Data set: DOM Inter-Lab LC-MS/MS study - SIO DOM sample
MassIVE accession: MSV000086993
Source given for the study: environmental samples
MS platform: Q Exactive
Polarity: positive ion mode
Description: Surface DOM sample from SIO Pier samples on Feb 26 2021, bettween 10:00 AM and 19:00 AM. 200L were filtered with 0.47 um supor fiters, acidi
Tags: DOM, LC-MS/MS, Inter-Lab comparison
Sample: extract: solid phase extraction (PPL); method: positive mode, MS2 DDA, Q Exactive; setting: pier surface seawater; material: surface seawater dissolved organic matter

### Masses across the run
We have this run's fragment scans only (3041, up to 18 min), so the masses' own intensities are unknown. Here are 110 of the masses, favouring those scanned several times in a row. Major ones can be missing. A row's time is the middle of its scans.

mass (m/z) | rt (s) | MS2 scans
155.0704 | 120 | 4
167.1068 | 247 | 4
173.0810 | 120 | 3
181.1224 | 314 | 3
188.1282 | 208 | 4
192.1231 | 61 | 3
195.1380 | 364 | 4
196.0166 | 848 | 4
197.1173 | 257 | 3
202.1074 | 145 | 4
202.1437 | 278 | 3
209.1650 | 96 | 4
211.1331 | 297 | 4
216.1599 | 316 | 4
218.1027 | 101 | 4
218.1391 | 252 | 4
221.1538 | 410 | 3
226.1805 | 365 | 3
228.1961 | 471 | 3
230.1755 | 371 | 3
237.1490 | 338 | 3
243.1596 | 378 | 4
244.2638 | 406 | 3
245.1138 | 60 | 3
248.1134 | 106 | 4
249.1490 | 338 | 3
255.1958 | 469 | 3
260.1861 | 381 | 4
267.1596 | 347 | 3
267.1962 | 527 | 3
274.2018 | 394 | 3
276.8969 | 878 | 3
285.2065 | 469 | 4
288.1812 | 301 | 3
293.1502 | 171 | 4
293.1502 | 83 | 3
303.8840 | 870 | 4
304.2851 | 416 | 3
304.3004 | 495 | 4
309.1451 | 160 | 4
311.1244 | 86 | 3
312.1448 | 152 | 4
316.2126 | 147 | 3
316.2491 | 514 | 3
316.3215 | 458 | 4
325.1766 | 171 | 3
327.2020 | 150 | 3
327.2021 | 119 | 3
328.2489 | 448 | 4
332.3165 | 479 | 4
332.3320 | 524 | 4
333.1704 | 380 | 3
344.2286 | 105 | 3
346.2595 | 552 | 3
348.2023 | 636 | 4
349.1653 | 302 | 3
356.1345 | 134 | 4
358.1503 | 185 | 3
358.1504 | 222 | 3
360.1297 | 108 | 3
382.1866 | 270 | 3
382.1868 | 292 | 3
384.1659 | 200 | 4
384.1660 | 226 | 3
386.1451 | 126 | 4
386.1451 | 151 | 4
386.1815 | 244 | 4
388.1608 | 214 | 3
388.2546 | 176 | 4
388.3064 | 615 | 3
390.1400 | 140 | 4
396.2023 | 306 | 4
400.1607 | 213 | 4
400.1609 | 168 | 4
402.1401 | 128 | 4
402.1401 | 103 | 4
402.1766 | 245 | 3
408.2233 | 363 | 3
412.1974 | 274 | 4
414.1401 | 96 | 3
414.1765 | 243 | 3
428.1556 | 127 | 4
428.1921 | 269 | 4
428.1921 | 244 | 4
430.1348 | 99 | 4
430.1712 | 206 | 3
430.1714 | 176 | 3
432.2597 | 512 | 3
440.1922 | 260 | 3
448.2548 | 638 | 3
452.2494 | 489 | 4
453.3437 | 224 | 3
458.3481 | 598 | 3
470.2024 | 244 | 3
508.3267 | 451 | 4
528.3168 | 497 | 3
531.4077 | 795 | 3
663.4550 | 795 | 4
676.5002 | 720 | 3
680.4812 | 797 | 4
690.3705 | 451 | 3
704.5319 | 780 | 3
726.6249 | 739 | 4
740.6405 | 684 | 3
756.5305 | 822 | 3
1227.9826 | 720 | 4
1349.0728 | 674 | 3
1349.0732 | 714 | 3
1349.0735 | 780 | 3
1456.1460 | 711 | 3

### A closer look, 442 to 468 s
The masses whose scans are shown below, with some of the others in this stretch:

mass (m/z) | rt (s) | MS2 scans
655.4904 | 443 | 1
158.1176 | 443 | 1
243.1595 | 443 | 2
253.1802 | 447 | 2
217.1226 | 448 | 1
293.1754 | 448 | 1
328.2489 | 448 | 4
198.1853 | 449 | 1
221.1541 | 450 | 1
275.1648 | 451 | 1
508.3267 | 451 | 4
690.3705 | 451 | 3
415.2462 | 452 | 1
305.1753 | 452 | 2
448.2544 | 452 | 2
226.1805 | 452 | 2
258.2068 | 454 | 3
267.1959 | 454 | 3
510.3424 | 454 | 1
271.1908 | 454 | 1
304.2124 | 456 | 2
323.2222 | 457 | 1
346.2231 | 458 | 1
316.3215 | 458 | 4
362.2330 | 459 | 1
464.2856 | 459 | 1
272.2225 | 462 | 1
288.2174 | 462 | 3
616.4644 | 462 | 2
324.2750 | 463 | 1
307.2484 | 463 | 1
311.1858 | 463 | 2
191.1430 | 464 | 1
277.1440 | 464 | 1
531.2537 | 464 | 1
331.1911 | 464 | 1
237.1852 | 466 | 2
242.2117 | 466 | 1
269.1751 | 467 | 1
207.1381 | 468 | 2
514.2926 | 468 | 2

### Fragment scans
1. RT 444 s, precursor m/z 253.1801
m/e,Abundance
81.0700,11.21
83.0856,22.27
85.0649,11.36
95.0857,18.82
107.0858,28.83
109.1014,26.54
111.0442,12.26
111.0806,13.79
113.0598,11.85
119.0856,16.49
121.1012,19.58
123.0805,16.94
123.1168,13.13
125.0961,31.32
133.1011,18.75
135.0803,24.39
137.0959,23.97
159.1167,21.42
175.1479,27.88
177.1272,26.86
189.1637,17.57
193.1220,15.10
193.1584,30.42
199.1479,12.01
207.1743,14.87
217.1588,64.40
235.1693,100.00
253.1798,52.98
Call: The ion is C15H25O3+. Estimated probability 1.00.
Assigned peaks:
81.0700 C6H9+
83.0856 C6H11+
85.0649 C5H9O+
95.0857 C7H11+
107.0858 C8H11+
109.1014 C8H13+
111.0442 C6H7O2+
111.0806 C7H11O+
113.0598 C6H9O2+
119.0856 C9H11+
123.1168 C9H15+
125.0961 C8H13O+
133.1011 C10H13+
135.0803 C9H11O+
137.0959 C9H13O+
159.1167 C12H15+
175.1479 C13H19+ loss of C2H6O3
177.1272 C12H17O+ loss of C3H8O2
189.1637 C14H21+ loss of CH2O2 + H2O
193.1220 C12H17O2+ loss of C3H8O
193.1584 C13H21O+ loss of C2H4O2
199.1479 C15H19+ loss of 3 H2O
207.1743 C14H23O+ loss of CH2O2
217.1588 C15H21O+ loss of 2 H2O
235.1693 C15H23O2+ loss of H2O
253.1798 precursor

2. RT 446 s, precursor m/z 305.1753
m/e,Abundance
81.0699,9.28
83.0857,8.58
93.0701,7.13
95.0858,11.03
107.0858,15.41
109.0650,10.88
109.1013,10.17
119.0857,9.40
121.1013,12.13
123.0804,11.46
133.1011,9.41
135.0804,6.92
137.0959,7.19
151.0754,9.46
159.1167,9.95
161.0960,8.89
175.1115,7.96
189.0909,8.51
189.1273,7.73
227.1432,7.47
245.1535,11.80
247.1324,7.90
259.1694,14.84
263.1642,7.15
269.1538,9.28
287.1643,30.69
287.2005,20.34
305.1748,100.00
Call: The ion is C18H25O4+. Estimated probability 1.00.
Assigned peaks:
81.0699 C6H9+
83.0857 C6H11+
93.0701 C7H9+
95.0858 C7H11+
107.0858 C8H11+
109.0650 C7H9O+
109.1013 C8H13+
119.0857 C9H11+
133.1011 C10H13+
135.0804 C9H11O+
137.0959 C9H13O+
151.0754 C9H11O2+
159.1167 C12H15+
161.0960 C11H13O+
175.1115 C12H15O+
189.0909 C12H13O2+
189.1273 C13H17O+
227.1432 C16H19O+ loss of C2H6O3
245.1535 C16H21O2+ loss of C2H4O2
247.1324 C15H19O3+ loss of C3H6O
259.1694 C17H23O2+ loss of CH2O2
263.1642 C16H23O3+ loss of C2H2O
269.1538 C18H21O2+ loss of 2 H2O
287.1643 C18H23O3+ loss of H2O
305.1748 precursor

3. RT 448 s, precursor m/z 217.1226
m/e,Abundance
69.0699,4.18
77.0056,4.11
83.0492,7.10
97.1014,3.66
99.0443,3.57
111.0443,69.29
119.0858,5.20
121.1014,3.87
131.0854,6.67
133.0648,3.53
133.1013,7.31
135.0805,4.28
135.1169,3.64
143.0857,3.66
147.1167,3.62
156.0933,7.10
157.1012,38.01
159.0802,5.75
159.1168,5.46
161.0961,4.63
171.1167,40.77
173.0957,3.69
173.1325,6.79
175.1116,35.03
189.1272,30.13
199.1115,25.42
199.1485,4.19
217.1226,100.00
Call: The ion is C14H17O2+. Estimated probability 1.00.
Assigned peaks:
69.0699 C5H9+
83.0492 C5H7O+
97.1014 C7H13+
99.0443 C5H7O2+
111.0443 C6H7O2+
119.0858 C9H11+ loss of C5H6O2
131.0854 C10H11+ loss of C4H6O2
133.0648 C9H9O+ loss of C5H8O
133.1013 C10H13+ loss of C4H4O2
135.0805 C9H11O+ loss of C5H6O
135.1169 C10H15+ loss of C4H2O2
143.0857 C11H11+ loss of C3H6O2
147.1167 C11H15+ loss of C3H2O2
156.0933 C12H12+•
157.1012 C12H13+ loss of C2H4O2
159.0802 C11H11O+ loss of C3H6O
159.1168 C12H15+ loss of C2H2O2
161.0961 C11H13O+ loss of C3H4O
171.1167 C13H15+ loss of CH2O2
173.0957 C12H13O+ loss of C2H4O
173.1325 C13H17+ loss of CO2
175.1116 C12H15O+ loss of C2H2O
189.1272 C13H17O+ loss of CO
199.1115 C14H15O+ loss of H2O
217.1226 precursor

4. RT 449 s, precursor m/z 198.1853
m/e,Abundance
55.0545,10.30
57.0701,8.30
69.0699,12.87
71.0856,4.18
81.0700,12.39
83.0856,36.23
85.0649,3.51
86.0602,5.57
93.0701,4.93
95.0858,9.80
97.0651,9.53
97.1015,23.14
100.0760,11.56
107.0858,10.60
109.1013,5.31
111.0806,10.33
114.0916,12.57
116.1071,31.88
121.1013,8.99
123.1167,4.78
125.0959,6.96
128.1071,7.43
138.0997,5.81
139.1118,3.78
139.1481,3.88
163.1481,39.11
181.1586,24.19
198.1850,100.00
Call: The ion is C12H24NO+. Estimated probability 1.00.
Assigned peaks:
55.0545 C4H7+
57.0701 C4H9+
69.0699 C5H9+
71.0856 C5H11+
81.0700 C6H9+
83.0856 C6H11+
85.0649 C5H9O+
86.0602 C4H8NO+
93.0701 C7H9+
95.0858 C7H11+
97.0651 C6H9O+
97.1015 C7H13+
100.0760 C5H10NO+ loss of C7H14
107.0858 C8H11+
109.1013 C8H13+ loss of C4H11NO
111.0806 C7H11O+ loss of C5H13N
114.0916 C6H12NO+ loss of C6H12
116.1071 C6H14NO+ loss of C6H10
123.1167 C9H15+ loss of C3H9NO
125.0959 C8H13O+ loss of C4H11N
128.1071 C7H14NO+ loss of C5H10
139.1118 C9H15O+ loss of C3H9N
139.1481 C10H19+ loss of C2H5NO
163.1481 C12H19+ loss of H2O + NH3
181.1586 C12H21O+ loss of NH3
198.1850 precursor

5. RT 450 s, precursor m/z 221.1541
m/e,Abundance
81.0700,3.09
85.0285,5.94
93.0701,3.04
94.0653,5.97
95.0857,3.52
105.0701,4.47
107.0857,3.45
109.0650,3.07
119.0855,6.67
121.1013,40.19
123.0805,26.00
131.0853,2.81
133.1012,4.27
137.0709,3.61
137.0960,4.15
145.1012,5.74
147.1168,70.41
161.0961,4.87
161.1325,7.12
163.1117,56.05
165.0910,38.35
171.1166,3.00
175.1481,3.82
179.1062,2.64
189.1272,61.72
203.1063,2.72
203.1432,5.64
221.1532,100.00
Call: The ion is C14H21O2+. Estimated probability 1.00.
Assigned peaks:
81.0700 C6H9+
85.0285 C4H5O2+
93.0701 C7H9+
95.0857 C7H11+
105.0701 C8H9+
107.0857 C8H11+
109.0650 C7H9O+
119.0855 C9H11+
133.1012 C10H13+ loss of C4H8O2
137.0960 C9H13O+ loss of C5H8O
145.1012 C11H13+ loss of C3H8O2
147.1168 C11H15+ loss of C3H6O2
161.0961 C11H13O+ loss of C3H8O
161.1325 C12H17+ loss of C2H4O2
163.1117 C11H15O+ loss of C3H6O
165.0910 C10H13O2+ loss of C4H8
171.1166 C13H15+
175.1481 C13H19+ loss of CH2O2
189.1272 C13H17O+ loss of CH4O
203.1432 C14H19O+ loss of H2O
221.1532 precursor

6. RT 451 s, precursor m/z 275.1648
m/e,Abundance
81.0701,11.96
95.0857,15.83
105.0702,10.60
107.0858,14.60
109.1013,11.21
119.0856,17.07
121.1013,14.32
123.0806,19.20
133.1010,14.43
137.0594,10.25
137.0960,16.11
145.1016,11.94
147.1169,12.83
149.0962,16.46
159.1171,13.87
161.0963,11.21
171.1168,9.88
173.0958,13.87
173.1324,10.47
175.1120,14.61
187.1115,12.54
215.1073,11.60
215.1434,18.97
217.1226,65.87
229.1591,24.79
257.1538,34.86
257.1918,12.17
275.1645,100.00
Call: The ion is C17H23O3+. Estimated probability 1.00.
Assigned peaks:
81.0701 C6H9+
95.0857 C7H11+
105.0702 C8H9+
107.0858 C8H11+
109.1013 C8H13+
119.0856 C9H11+
133.1010 C10H13+
137.0594 C8H9O2+
137.0960 C9H13O+
145.1016 C11H13+
147.1169 C11H15+
149.0962 C10H13O+
159.1171 C12H15+
161.0963 C11H13O+
171.1168 C13H15+
173.0958 C12H13O+
173.1324 C13H17+
175.1120 C12H15O+
187.1115 C13H15O+ loss of C4H8O2
215.1073 C14H15O2+ loss of C3H8O
215.1434 C15H19O+ loss of C2H4O2
217.1226 C14H17O2+ loss of C3H6O
229.1591 C16H21O+ loss of CH2O2
257.1538 C17H21O2+ loss of H2O
275.1645 precursor

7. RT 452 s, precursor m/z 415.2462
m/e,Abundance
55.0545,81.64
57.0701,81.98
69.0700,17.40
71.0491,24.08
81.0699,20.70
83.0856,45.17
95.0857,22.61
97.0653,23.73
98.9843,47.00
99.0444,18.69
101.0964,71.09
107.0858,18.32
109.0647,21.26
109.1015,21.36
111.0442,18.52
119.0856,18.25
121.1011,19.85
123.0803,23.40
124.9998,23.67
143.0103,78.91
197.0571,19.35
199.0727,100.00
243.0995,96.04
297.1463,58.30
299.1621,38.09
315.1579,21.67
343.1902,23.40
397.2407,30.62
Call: C18H39O8P, [M+H]+: CCCCOCCOP(=O)(OCCOCCCC)OCCOCCC(C)O or an isomer (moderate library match).
Assigned peaks:
55.0545 C4H7+
57.0701 C4H9+
69.0700 C5H9+
71.0491 C4H7O+
81.0699 C6H9+
83.0856 C6H11+
98.9843 H4O4P+
101.0964 C6H13O+
124.9998 C2H6O4P+
143.0103 C2H8O5P+
197.0571 C6H14O5P+
199.0727 C6H16O5P+
243.0995 C8H20O6P+
297.1463 C12H26O6P+
299.1621 C12H28O6P+
315.1579 C12H28O7P+

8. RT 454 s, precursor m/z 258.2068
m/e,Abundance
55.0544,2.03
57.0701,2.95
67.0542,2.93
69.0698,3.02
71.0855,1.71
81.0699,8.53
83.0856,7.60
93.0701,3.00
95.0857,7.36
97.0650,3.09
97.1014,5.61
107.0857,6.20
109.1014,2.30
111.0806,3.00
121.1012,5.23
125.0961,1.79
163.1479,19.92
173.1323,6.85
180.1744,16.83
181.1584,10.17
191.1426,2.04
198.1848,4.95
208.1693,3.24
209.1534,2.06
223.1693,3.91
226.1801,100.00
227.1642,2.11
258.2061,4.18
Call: The ion is C14H28NO3+. Estimated probability 1.00. Likely class: Fatty Acyls.
Assigned peaks:
81.0699 C6H9+
83.0856 C6H11+
95.0857 C7H11+
97.1014 C7H13+
107.0857 C8H11+
163.1479 C12H19+
173.1323 C13H17+
180.1744 C12H22N+ loss of C2H6O3
181.1584 C12H21O+ loss of C2H7NO2
198.1848 C12H24NO+ loss of C2H4O2
226.1801 C13H24NO2+ loss of CH4O
258.2061 precursor

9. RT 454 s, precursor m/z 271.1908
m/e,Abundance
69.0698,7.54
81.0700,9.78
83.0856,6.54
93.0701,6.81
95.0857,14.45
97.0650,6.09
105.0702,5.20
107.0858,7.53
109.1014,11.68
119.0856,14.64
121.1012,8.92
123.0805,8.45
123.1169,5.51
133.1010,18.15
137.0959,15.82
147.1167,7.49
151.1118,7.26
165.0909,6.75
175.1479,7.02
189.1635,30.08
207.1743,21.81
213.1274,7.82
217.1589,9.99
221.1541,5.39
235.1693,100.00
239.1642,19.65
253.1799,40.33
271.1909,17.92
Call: The ion is C15H27O4+. Estimated probability 1.00.
Assigned peaks:
69.0698 C5H9+
81.0700 C6H9+
83.0856 C6H11+
93.0701 C7H9+
95.0857 C7H11+
97.0650 C6H9O+
105.0702 C8H9+
107.0858 C8H11+
109.1014 C8H13+
119.0856 C9H11+
123.1169 C9H15+
133.1010 C10H13+
137.0959 C9H13O+
147.1167 C11H15+
151.1118 C10H15O+
175.1479 C13H19+
189.1635 C14H21+
207.1743 C14H23O+ loss of CH2O2 + H2O
217.1589 C15H21O+ loss of 3 H2O
221.1541 C14H21O2+
235.1693 C15H23O2+ loss of 2 H2O
239.1642 C14H23O3+ loss of CH4O
253.1799 C15H25O3+ loss of H2O
271.1909 precursor

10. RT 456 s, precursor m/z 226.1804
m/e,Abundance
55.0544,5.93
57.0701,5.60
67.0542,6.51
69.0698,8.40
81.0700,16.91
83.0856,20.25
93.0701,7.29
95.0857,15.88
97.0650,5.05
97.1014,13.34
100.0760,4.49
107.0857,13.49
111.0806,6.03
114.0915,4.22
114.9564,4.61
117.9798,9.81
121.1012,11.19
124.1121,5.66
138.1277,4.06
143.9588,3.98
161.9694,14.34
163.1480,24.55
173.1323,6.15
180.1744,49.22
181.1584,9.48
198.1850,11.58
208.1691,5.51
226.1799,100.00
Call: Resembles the [M+H-H2O]+ spectrum of FA 13:1;O2 (m/z 227.1642); the precursor differs by +HN -O. Ion formula C13H24NO2+. The scaffold is a hypothesis.
Assigned peaks:
55.0544 C4H7+
57.0701 C4H9+
67.0542 C5H7+
69.0698 C5H9+
81.0700 C6H9+
83.0856 C6H11+
93.0701 C7H9+
95.0857 C7H11+
97.0650 C6H9O+
97.1014 C7H13+
100.0760 C5H10NO+
107.0857 C8H11+
111.0806 C7H11O+
114.0915 C6H12NO+
124.1121 C8H14N+
138.1277 C9H16N+ loss of C4H8O2
163.1480 C12H19+ loss of CH5NO2
180.1744 C12H22N+ loss of CH2O2
181.1584 C12H21O+ loss of CH3NO
226.1799 precursor

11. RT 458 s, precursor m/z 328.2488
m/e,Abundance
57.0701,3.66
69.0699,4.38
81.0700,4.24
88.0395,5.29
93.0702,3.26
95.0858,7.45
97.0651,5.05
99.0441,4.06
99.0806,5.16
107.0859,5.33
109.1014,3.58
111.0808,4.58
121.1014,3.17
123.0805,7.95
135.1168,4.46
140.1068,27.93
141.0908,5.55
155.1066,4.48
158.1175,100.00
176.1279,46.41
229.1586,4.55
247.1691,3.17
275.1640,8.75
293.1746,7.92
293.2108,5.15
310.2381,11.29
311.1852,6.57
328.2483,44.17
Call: C18H33NO4, [M+H]+: CC(C)CC1NC(=O)CCCCCCCC(C)OC(=O)CC1O or an isomer (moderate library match).
Assigned peaks:
107.0859 C8H11+
135.1168 C10H15+
140.1068 C8H14NO+
158.1175 C8H16NO2+
176.1279 C8H18NO3+
310.2381 C18H32NO3+ loss of H2O
328.2483 precursor

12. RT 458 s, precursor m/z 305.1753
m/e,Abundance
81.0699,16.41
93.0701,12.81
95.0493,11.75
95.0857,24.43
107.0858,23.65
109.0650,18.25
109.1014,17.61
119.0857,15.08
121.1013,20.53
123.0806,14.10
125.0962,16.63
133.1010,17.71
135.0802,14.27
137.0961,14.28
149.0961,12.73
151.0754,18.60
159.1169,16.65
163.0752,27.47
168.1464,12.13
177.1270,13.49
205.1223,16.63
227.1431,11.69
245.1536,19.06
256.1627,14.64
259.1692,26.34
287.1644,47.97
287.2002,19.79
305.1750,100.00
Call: The ion is C18H25O4+. Estimated probability 0.99.
Assigned peaks:
81.0699 C6H9+
93.0701 C7H9+
95.0493 C6H7O+
95.0857 C7H11+
107.0858 C8H11+
109.0650 C7H9O+
109.1014 C8H13+
119.0857 C9H11+
125.0962 C8H13O+
133.1010 C10H13+
135.0802 C9H11O+
137.0961 C9H13O+
149.0961 C10H13O+
151.0754 C9H11O2+
159.1169 C12H15+
163.0752 C10H11O2+
177.1270 C12H17O+
205.1223 C13H17O2+
227.1431 C16H19O+ loss of C2H6O3
245.1536 C16H21O2+ loss of C2H4O2
259.1692 C17H23O2+ loss of CH2O2
287.1644 C18H23O3+ loss of H2O
305.1750 precursor

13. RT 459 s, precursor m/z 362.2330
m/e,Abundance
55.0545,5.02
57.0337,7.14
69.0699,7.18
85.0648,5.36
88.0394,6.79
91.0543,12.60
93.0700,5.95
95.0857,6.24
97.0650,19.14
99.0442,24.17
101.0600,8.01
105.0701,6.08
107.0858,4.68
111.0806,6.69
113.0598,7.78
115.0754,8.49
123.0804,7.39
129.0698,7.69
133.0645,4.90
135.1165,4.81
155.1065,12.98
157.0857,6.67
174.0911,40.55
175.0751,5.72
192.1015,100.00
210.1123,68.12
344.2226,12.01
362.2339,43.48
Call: The ion is C21H32NO4+. Estimated probability 0.99.
Assigned peaks:
55.0545 C4H7+
57.0337 C3H5O+
69.0699 C5H9+
85.0648 C5H9O+
88.0394 C3H6NO2+
91.0543 C7H7+
93.0700 C7H9+
95.0857 C7H11+
97.0650 C6H9O+
99.0442 C5H7O2+
101.0600 C5H9O2+
105.0701 C8H9+
107.0858 C8H11+
111.0806 C7H11O+
113.0598 C6H9O2+
115.0754 C6H11O2+
129.0698 C10H9+
133.0645 C9H9O+
135.1165 C10H15+
155.1065 C9H15O2+
157.0857 C8H13O3+
174.0911 C11H12NO+
175.0751 C11H11O2+
192.1015 C11H14NO2+
210.1123 C11H16NO3+
344.2226 C21H30NO3+ loss of H2O
362.2339 precursor

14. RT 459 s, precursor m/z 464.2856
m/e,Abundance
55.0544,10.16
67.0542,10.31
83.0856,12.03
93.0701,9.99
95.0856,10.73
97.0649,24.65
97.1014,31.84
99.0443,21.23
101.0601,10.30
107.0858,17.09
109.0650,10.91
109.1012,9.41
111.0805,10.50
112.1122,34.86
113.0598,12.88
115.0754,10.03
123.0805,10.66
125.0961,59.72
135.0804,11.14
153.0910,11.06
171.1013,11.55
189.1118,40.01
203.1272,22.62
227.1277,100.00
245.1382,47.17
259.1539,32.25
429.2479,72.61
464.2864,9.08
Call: The ion is C22H42NO9+. Estimated probability 1.00.
Assigned peaks:
55.0544 C4H7+
67.0542 C5H7+
83.0856 C6H11+
93.0701 C7H9+
95.0856 C7H11+
97.0649 C6H9O+
97.1014 C7H13+
99.0443 C5H7O2+
101.0601 C5H9O2+
107.0858 C8H11+
109.0650 C7H9O+
109.1012 C8H13+
111.0805 C7H11O+
113.0598 C6H9O2+
115.0754 C6H11O2+
125.0961 C8H13O+
135.0804 C9H11O+
153.0910 C9H13O2+
171.1013 C9H15O3+
189.1118 C9H17O4+
203.1272 C10H19O4+
227.1277 C12H19O4+
245.1382 C12H21O5+
259.1539 C13H23O5+
429.2479 C22H37O8+ loss of H2O + NH3
464.2864 precursor

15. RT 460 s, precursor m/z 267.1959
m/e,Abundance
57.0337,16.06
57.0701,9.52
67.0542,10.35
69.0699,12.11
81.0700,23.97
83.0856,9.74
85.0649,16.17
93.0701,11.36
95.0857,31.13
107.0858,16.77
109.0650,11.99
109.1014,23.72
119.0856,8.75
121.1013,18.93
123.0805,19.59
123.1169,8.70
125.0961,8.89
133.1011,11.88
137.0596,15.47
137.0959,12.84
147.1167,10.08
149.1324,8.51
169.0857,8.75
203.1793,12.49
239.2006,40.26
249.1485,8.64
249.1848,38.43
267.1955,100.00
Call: The ion is C16H27O3+. Estimated probability 0.99.
Assigned peaks:
57.0337 C3H5O+
57.0701 C4H9+
67.0542 C5H7+
69.0699 C5H9+
81.0700 C6H9+
83.0856 C6H11+
85.0649 C5H9O+
93.0701 C7H9+
95.0857 C7H11+
107.0858 C8H11+
109.0650 C7H9O+
109.1014 C8H13+
119.0856 C9H11+
123.1169 C9H15+
125.0961 C8H13O+
133.1011 C10H13+
137.0596 C8H9O2+
137.0959 C9H13O+
147.1167 C11H15+
149.1324 C11H17+
169.0857 C9H13O3+ loss of C7H14
203.1793 C15H23+ loss of CH2O2 + H2O
239.2006 C15H27O2+ loss of CO
249.1848 C16H25O2+ loss of H2O
267.1955 precursor

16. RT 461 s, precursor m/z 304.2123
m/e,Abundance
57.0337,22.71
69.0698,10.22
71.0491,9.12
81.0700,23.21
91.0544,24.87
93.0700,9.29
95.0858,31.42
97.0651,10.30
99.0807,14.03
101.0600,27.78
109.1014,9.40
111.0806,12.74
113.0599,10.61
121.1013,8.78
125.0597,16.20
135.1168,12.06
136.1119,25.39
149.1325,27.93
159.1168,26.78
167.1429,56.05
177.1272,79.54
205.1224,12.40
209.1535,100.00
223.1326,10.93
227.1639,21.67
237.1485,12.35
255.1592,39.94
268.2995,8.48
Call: The ion is C15H30NO5+. Estimated probability 1.00.
Assigned peaks:
57.0337 C3H5O+
69.0698 C5H9+
71.0491 C4H7O+
81.0700 C6H9+
91.0544 C7H7+
93.0700 C7H9+
95.0858 C7H11+
97.0651 C6H9O+
99.0807 C6H11O+
101.0600 C5H9O2+
109.1014 C8H13+
111.0806 C7H11O+
113.0599 C6H9O2+
125.0597 C7H9O2+
135.1168 C10H15+
149.1325 C11H17+
159.1168 C12H15+
167.1429 C11H19O+
177.1272 C12H17O+
205.1224 C13H17O2+
209.1535 C13H21O2+
223.1326 C13H19O3+
227.1639 C13H23O3+ loss of C2H7NO2
237.1485 C14H21O3+
255.1592 C14H23O4+

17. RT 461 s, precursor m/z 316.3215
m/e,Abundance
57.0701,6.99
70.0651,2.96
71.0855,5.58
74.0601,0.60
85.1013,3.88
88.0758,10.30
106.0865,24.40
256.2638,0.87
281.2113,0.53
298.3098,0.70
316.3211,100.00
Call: The ion is C19H42NO2+. Estimated probability 1.00.
Assigned peaks:
57.0701 C4H9+
71.0855 C5H11+
85.1013 C6H13+
316.3211 precursor

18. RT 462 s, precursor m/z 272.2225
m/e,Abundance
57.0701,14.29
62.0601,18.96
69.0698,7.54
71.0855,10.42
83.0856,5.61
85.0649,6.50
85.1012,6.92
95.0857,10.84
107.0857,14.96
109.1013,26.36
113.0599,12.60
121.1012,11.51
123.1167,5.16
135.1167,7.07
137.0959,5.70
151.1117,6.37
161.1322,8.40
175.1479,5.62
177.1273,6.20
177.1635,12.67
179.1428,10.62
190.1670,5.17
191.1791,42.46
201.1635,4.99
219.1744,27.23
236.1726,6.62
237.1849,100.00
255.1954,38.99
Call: The ion is C15H30NO3+. Estimated probability 1.00.
Assigned peaks:
57.0701 C4H9+
69.0698 C5H9+
71.0855 C5H11+
83.0856 C6H11+
85.0649 C5H9O+
85.1012 C6H13+
95.0857 C7H11+
107.0857 C8H11+
109.1013 C8H13+
113.0599 C6H9O2+
123.1167 C9H15+
135.1167 C10H15+
137.0959 C9H13O+
161.1322 C12H17+
175.1479 C13H19+
177.1273 C12H17O+
177.1635 C13H21+
179.1428 C12H19O+
191.1791 C14H23+
201.1635 C15H21+
219.1744 C15H23O+ loss of 2 H2O + NH3
237.1849 C15H25O2+ loss of H2O + NH3
255.1954 C15H27O3+ loss of NH3

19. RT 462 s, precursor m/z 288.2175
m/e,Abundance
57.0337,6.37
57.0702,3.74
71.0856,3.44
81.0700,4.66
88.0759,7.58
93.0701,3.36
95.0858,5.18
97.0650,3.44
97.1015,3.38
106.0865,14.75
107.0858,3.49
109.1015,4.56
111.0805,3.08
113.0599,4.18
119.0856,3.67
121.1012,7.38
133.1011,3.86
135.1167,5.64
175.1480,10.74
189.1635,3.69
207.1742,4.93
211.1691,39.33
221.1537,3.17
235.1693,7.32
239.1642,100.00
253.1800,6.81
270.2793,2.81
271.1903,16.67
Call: The ion is C15H30NO4+. Estimated probability 1.00.
Assigned peaks:
57.0337 C3H5O+
81.0700 C6H9+
95.0858 C7H11+
109.1015 C8H13+
113.0599 C6H9O2+
135.1167 C10H15+
175.1480 C13H19+
207.1742 C14H23O+
211.1691 C13H23O2+ loss of C2H7NO2
235.1693 C15H23O2+ loss of 2 H2O + NH3
239.1642 C14H23O3+
253.1800 C15H25O3+ loss of H2O + NH3
271.1903 C15H27O4+ loss of NH3

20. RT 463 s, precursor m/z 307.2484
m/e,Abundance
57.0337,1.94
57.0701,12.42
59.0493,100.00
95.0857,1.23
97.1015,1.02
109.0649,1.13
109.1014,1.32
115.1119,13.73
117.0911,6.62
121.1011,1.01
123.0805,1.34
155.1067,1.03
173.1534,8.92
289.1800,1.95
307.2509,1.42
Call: C16H35O5+; most likely C16H34O5 as [M+H]+. No structure assigned. Estimated probability 0.99. Likely class: Organooxygen compounds.
Assigned peaks:
57.0701 C4H9+
59.0493 C3H7O+
115.1119 C7H15O+
117.0911 C6H13O2+
173.1534 C10H21O2+
307.2509 precursor

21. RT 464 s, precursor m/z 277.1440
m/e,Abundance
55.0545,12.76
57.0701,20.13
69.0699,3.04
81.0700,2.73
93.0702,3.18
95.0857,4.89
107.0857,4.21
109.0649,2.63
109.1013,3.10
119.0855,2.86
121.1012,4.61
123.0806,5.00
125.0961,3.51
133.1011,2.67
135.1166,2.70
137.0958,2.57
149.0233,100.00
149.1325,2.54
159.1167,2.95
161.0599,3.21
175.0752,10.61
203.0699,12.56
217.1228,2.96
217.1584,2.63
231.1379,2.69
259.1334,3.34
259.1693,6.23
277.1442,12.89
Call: The ion is C16H21O4+. Estimated probability 1.00. Likely class: Benzene and substituted derivatives.
Assigned peaks:
55.0545 C4H7+
57.0701 C4H9+
95.0857 C7H11+
107.0857 C8H11+
149.0233 C8H5O3+
175.0752 C11H11O2+
203.0699 C12H11O3+ loss of C4H10O
277.1442 precursor

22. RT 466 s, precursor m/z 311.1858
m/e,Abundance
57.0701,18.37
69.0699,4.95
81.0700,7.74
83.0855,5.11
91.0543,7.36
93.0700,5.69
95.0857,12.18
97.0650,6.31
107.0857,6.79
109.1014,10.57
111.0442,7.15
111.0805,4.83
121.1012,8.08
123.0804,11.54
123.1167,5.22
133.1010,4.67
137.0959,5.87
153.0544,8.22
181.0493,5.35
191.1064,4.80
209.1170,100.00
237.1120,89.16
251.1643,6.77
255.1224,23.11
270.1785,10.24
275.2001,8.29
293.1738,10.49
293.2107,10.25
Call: The ion is C17H27O5+. Estimated probability 0.99.
Assigned peaks:
57.0701 C4H9+
69.0699 C5H9+
81.0700 C6H9+
83.0855 C6H11+
91.0543 C7H7+
93.0700 C7H9+
95.0857 C7H11+
97.0650 C6H9O+
107.0857 C8H11+
109.1014 C8H13+
111.0442 C6H7O2+
111.0805 C7H11O+
123.1167 C9H15+
133.1010 C10H13+
137.0959 C9H13O+
153.0544 C8H9O3+
181.0493 C9H9O4+
191.1064 C12H15O2+
209.1170 C12H17O3+
237.1120 C13H17O4+ loss of C4H10O
251.1643 C15H23O3+ loss of C2H4O2
255.1224 C13H19O5+ loss of C4H8

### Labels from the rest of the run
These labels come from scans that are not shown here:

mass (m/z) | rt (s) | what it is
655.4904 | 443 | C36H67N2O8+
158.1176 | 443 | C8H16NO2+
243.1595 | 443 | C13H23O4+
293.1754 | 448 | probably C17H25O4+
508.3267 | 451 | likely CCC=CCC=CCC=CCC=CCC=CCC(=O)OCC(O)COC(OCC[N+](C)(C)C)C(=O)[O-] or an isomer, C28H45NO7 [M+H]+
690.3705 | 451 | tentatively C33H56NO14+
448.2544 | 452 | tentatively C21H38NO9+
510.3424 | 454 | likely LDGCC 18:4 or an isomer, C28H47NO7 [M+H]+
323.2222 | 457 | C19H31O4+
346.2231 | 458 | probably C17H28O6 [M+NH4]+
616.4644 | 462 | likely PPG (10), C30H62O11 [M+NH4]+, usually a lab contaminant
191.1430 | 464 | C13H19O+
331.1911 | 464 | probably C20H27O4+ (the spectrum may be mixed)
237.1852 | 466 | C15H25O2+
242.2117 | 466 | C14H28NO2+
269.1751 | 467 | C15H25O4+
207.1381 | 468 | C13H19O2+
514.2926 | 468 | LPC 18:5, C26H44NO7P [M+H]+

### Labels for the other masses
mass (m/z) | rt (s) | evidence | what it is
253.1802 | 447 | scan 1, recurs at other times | C15H25O3+ (perhaps background, or a peak's tail)
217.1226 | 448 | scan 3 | C14H17O2+
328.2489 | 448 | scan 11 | tentatively CC(C)CC1NC(=O)CCCCCCCC(C)OC(=O)CC1O or an isomer, C18H33NO4 [M+H]+
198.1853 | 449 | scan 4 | C12H24NO+
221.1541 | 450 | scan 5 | C14H21O2+
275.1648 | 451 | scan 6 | C17H23O3+
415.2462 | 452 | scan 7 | tentatively CCCCOCCOP(=O)(OCCOCCCC)OCCOCCC(C)O or an isomer, C18H39O8P [M+H]+, usually a lab contaminant
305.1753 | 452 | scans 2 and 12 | C18H25O4+
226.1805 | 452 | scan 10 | C13H24NO2+
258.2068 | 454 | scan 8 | C14H28NO3+
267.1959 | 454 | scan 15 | C16H27O3+
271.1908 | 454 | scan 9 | C15H27O4+
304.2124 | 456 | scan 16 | C15H30NO5+
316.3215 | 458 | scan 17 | C19H42NO2+
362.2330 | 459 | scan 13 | C21H32NO4+
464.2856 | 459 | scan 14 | C22H42NO9+
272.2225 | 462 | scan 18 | C15H30NO3+
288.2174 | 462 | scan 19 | C15H30NO4+
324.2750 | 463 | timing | probably [M+NH4]+ of the molecule that gives 307.2484 (C16H34O5)
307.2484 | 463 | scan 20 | probably C16H34O5 [M+H]+
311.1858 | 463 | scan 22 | C17H27O5+
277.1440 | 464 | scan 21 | C16H21O4+
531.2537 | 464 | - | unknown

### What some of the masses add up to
- At 463 s, 2 masses probably come from one molecule, C16H34O5: 307.2484 [M+H]+ and 324.2750 [M+NH4]+.